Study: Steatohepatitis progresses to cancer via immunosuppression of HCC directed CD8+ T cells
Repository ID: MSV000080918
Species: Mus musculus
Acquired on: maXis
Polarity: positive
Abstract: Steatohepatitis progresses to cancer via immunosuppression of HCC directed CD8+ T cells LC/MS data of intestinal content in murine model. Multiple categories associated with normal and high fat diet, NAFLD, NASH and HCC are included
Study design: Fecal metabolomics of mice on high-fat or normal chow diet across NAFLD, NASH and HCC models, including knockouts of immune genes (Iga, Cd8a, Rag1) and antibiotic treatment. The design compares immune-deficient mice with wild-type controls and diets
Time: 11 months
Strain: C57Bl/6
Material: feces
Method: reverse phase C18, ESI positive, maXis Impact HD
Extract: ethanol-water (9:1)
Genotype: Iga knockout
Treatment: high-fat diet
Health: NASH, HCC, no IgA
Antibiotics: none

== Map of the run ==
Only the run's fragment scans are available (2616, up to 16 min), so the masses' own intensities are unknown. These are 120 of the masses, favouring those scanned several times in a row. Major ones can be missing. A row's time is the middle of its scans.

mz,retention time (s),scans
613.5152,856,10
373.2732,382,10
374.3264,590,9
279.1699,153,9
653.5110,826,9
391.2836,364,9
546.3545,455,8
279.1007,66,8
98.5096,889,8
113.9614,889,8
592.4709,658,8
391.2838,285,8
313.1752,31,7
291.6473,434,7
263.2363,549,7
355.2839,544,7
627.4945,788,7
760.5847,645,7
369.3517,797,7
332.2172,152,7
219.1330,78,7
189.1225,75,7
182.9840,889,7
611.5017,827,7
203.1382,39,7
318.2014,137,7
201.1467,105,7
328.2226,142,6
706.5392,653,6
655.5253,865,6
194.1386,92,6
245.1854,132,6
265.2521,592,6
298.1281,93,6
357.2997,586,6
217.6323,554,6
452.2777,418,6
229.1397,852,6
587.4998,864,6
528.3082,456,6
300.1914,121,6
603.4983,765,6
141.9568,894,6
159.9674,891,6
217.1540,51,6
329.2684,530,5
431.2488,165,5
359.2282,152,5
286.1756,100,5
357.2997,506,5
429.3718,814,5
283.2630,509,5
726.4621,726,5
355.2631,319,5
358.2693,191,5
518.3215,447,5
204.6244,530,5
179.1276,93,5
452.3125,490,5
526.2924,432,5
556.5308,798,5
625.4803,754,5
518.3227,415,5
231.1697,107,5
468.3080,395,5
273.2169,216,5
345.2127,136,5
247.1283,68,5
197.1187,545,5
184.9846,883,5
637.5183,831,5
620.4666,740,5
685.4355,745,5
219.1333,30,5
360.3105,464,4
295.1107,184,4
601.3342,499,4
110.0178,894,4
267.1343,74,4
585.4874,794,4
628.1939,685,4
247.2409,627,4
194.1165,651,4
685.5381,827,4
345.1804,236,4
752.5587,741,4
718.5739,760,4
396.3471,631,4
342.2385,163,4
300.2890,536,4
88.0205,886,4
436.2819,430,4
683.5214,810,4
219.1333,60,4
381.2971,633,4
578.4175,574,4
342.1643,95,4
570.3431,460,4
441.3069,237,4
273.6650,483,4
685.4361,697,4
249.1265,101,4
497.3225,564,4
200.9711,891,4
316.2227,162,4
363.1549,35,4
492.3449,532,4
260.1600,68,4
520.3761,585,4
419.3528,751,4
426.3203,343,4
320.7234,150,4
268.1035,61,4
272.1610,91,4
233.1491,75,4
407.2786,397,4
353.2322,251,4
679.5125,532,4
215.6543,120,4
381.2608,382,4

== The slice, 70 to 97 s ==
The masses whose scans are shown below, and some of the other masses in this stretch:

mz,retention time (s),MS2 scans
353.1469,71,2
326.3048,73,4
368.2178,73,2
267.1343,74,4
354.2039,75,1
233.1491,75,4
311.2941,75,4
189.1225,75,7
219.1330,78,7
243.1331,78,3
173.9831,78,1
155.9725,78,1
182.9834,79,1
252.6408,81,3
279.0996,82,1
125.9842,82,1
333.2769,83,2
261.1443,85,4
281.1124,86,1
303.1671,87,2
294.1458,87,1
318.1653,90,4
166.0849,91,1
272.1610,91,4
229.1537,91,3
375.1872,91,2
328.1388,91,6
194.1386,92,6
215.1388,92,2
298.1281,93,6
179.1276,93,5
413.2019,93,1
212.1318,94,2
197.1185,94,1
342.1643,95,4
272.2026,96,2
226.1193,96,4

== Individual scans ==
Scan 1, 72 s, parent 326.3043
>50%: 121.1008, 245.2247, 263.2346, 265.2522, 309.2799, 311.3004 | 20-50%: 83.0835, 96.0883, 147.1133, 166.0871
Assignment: Ion formula C20H40NO2+; adduct and structure open. Much of the strong signal is not assigned to this ion.

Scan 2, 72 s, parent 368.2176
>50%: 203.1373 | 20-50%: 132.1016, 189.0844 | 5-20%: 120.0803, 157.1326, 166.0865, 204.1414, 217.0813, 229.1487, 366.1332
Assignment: Ion formula probably C18H30N3O5+.
Annotated peaks: 120.0803 C8H10N+ | 132.1016 C6H14NO2+ | 157.1326 C8H17N2O+ | 203.1373 C9H19N2O3+ | 217.0813 C8H13N2O5+

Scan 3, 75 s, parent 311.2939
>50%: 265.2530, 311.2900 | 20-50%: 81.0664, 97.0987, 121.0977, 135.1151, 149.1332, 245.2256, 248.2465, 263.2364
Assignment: Unassigned.

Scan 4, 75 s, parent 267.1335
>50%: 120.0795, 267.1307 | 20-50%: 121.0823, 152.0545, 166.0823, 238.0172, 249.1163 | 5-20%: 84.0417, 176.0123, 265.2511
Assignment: Tentatively H-Thr-Phe-OH, CC(O)C(N)C(=O)NC(Cc1ccccc1)C(=O)O or a related isomer (C13H18N2O4, [M+H]+). Much of the strong signal is not assigned to this ion.

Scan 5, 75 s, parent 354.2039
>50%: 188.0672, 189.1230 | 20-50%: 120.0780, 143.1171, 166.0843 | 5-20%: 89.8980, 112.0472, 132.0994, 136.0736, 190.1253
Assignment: Low-mass fragments fit 143.1171 C7H15N2O+.

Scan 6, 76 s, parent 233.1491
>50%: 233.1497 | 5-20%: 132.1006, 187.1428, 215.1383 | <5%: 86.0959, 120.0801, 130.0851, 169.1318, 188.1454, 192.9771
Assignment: Losses from the precursor: H2O to 215.1383, CH2O2 to 187.1428, CH2O2 + H2O to 169.1318. Tentative formulas, best first: C10H21N2O4+ 0.93. If right, neutral C10H20N2O4, [M+H]+. If C10H21N2O4+: peaks explained: 215.1383 C10H19N2O3+, 187.1428 C9H19N2O2+, 169.1318 C9H17N2O+, 132.1006 C6H14NO2+, 130.0851 C6H12NO2+, 120.0801 C8H10N+, 86.0959 C5H12N+. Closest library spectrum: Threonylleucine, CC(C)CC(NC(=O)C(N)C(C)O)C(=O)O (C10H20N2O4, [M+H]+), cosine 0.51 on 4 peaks; too weak to name it.

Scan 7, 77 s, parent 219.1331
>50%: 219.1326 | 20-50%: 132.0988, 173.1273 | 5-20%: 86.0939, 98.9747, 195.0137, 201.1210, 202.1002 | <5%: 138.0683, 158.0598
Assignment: C9H19N2O4+; most likely C9H18N2O4 as [M+H]+. No structure assigned.

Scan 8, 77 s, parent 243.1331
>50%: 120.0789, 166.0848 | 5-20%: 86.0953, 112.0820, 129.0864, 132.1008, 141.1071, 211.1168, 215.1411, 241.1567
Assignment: Ion formula probably C11H19N2O4+.

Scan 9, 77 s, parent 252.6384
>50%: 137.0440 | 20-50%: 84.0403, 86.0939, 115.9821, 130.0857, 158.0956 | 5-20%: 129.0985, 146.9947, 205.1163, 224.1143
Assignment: Not annotated.

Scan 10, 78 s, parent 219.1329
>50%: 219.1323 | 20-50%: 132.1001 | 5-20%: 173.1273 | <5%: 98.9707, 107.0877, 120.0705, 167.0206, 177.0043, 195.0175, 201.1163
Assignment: Tentatively Serylleucine, CC(C)CC(NC(=O)C(N)CO)C(=O)O or a related isomer (C9H18N2O4, [M+H]+). Likely class: Carboxylic acids and derivatives.
Annotated peaks: 132.1001 C6H14NO2+ loss of C3H5NO2 | 173.1273 C8H17N2O2+ loss of CH2O2 | 219.1323 C9H19N2O4+ (precursor)
Chance of each structure for C9H18N2O4 [M+H]+: Serylleucine, CC(C)CC(NC(=O)C(N)CO)C(=O)O (45%) | Ser-Ile, CCC(C)C(NC(=O)C(N)CO)C(=O)O (4%) | other (51%)

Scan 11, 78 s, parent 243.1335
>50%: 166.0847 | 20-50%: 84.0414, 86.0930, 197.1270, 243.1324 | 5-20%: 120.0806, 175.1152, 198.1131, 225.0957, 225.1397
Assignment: Ion formula probably C11H19N2O4+.

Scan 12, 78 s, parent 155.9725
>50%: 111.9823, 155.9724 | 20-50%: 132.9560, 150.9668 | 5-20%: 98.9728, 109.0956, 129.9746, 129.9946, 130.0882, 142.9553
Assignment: Likely inorganic or metal-containing ion.

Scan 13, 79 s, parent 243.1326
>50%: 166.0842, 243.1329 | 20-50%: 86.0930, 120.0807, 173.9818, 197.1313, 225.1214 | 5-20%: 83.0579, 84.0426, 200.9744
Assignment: Ion formula probably C11H19N2O4+. This scan alone may not settle the call.

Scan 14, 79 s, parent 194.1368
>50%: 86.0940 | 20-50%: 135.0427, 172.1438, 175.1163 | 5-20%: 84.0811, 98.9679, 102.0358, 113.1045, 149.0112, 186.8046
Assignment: No annotation.

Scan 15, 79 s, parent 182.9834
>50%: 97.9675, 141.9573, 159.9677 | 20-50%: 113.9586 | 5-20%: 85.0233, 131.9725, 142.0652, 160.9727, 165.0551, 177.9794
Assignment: Likely inorganic or metal-containing ion.

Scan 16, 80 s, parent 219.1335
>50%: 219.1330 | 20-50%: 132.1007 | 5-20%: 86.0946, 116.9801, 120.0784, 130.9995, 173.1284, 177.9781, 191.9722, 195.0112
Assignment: C9H19N2O4+; most likely C9H18N2O4 as [M+H]+. No structure assigned.

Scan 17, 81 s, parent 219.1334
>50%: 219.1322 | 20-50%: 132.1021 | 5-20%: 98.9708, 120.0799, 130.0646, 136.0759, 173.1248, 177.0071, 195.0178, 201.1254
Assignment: Ion formula probably C9H19N2O4+.

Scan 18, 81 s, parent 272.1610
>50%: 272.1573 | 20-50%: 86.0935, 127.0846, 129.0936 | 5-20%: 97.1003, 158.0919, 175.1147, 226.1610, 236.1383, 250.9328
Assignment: Ion formula probably C12H22N3O4+. This scan alone may not settle the call.

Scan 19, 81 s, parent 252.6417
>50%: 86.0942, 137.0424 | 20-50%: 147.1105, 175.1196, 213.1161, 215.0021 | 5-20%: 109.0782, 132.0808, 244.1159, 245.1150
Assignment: Unassigned.

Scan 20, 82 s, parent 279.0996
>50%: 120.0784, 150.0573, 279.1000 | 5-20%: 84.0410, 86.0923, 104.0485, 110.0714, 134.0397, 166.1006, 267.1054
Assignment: [M+H]+ of C10H18N2O5S; probably gamma-Glutamylmethionine, CSCCC(NC(=O)CCC(N)C(=O)O)C(=O)O or a near isomer. Likely class: Carboxylic acids and derivatives. This scan alone may not settle the call.
Annotated peaks: 104.0485 C7H6N+ | 150.0573 C5H12NO2S+ | 279.1000 C10H19N2O5S+ (precursor)
Chance of each structure for C10H18N2O5S [M+H]+: gamma-Glutamylmethionine, CSCCC(NC(=O)CCC(N)C(=O)O)C(=O)O (45%) | other (55%)

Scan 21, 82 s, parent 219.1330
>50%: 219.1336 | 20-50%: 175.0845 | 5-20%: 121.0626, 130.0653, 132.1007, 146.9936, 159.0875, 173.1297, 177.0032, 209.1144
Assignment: Ion formula C9H19N2O4+; adduct and structure open. This scan alone may not settle the call.

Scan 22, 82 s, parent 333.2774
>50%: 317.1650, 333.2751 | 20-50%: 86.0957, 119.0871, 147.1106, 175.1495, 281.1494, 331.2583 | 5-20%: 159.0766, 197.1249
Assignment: Low-mass fragments fit 86.0957 C5H12N+. Possible markers: 86.0957 (leucine or isoleucine immonium).

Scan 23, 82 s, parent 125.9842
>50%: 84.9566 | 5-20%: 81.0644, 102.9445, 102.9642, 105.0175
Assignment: Likely inorganic or metal-containing ion. This scan alone may not settle the call.

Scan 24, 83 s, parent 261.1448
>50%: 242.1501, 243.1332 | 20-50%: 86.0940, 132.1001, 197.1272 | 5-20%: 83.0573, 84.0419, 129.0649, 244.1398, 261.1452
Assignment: C11H21N2O5+; most likely C11H20N2O5 as [M+H]+. No structure assigned. This scan alone may not settle the call.
Annotated peaks: 129.0649 C5H9N2O2+ | 132.1001 C6H14NO2+ | 197.1272 C10H17N2O2+ loss of CH2O2 + H2O | 243.1332 C11H19N2O4+ loss of H2O | 261.1452 C11H21N2O5+ (precursor)
Chance of each structure for C11H20N2O5 [M+H]+: gamma-Glutamylleucine, CC(C)CC(NC(=O)CCC(N)C(=O)O)C(=O)O (33%) | 2-[[(4S)-4-amino-4-carboxybutanoyl]amino]hexanoic acid, CCCCC(NC(=O)CCC(N)C(=O)O)C(=O)O (5%) | other (62%)

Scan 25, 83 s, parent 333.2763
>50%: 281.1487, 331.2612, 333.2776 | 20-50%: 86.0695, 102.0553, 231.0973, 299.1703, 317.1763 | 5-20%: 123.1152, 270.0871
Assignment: Low-mass fragments fit 123.1152 C9H15+.

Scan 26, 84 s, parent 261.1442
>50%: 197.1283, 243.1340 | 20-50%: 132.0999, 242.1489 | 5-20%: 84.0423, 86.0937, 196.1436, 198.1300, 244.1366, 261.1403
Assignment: Ion formula C11H21N2O5+; adduct and structure open. This scan alone may not settle the call.

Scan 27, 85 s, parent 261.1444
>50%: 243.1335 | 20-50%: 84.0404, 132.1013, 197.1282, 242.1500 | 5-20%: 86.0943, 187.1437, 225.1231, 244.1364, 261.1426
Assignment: C11H21N2O5+; most likely C11H20N2O5 as [M+H]+. No structure assigned. This scan alone may not settle the call.
Annotated peaks: 132.1013 C6H14NO2+ | 187.1437 C9H19N2O2+ loss of C2H2O3 | 197.1282 C10H17N2O2+ loss of CH2O2 + H2O | 243.1335 C11H19N2O4+ loss of H2O | 261.1426 C11H21N2O5+ (precursor)

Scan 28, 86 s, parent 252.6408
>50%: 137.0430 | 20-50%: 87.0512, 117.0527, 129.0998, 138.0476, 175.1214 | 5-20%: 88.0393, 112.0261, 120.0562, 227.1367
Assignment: Unknown.

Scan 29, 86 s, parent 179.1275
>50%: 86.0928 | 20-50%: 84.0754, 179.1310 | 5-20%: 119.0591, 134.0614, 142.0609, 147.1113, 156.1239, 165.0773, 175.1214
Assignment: Low-mass fragments fit 119.0591 C7H7N2+.

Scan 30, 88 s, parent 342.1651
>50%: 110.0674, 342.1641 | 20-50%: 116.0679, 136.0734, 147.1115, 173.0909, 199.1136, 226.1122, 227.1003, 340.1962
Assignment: Ion formula probably C15H24N3O6+. This scan alone may not settle the call.

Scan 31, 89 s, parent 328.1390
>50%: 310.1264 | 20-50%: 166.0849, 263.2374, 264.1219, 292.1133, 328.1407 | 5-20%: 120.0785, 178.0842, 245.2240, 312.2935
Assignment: C15H22NO7+; most likely C15H21NO7 as [M+H]+. No structure assigned.
Annotated peaks: 166.0849 C9H12NO2+ | 178.0842 C10H12NO2+ | 264.1219 C14H18NO4+ loss of CH2O2 + H2O | 310.1264 C15H20NO6+ loss of H2O | 328.1407 C15H22NO7+ (precursor)

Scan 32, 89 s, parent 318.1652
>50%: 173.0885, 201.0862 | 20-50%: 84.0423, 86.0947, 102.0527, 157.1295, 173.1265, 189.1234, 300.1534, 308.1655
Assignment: Losses from the precursor: H2O to 300.1534.

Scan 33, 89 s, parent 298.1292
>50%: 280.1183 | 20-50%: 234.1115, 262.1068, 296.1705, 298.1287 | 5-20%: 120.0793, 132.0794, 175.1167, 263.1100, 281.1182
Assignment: Ion formula C14H20NO6+; adduct and structure open. This scan alone may not settle the call.

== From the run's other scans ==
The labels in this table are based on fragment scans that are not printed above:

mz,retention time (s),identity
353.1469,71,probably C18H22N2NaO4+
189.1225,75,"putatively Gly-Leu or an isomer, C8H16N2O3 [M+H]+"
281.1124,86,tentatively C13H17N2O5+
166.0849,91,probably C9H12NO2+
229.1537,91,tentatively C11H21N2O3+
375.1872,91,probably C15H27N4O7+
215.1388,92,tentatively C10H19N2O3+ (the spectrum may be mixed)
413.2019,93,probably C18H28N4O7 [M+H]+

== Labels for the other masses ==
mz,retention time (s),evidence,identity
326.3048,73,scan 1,probably C20H40NO2+ (the spectrum may be mixed)
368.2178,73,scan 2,tentatively C18H30N3O5+
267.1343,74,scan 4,"tentatively H-Thr-Phe-OH or an isomer, C13H18N2O4 [M+H]+ (the spectrum may be mixed)"
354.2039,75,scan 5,unknown
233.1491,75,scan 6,unknown
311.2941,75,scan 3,unknown
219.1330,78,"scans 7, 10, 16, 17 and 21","tentatively Serylleucine or an isomer, C9H18N2O4 [M+H]+"
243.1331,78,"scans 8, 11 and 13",tentatively C11H19N2O4+
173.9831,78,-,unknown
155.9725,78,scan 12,probably an inorganic or metal-containing ion
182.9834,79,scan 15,probably an inorganic or metal-containing ion
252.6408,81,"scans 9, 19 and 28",unknown
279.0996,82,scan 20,"likely gamma-Glutamylmethionine or an isomer, C10H18N2O5S [M+H]+"
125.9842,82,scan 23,probably an inorganic or metal-containing ion
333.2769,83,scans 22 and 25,unknown
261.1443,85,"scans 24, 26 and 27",probably C11H20N2O5 [M+H]+
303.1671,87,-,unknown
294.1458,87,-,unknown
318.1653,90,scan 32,unknown
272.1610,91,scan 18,tentatively C12H22N3O4+
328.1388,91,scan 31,probably C15H21NO7 [M+H]+
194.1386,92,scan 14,unknown
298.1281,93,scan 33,probably C14H20NO6+
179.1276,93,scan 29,unknown
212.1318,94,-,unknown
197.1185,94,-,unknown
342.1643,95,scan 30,tentatively C15H24N3O6+
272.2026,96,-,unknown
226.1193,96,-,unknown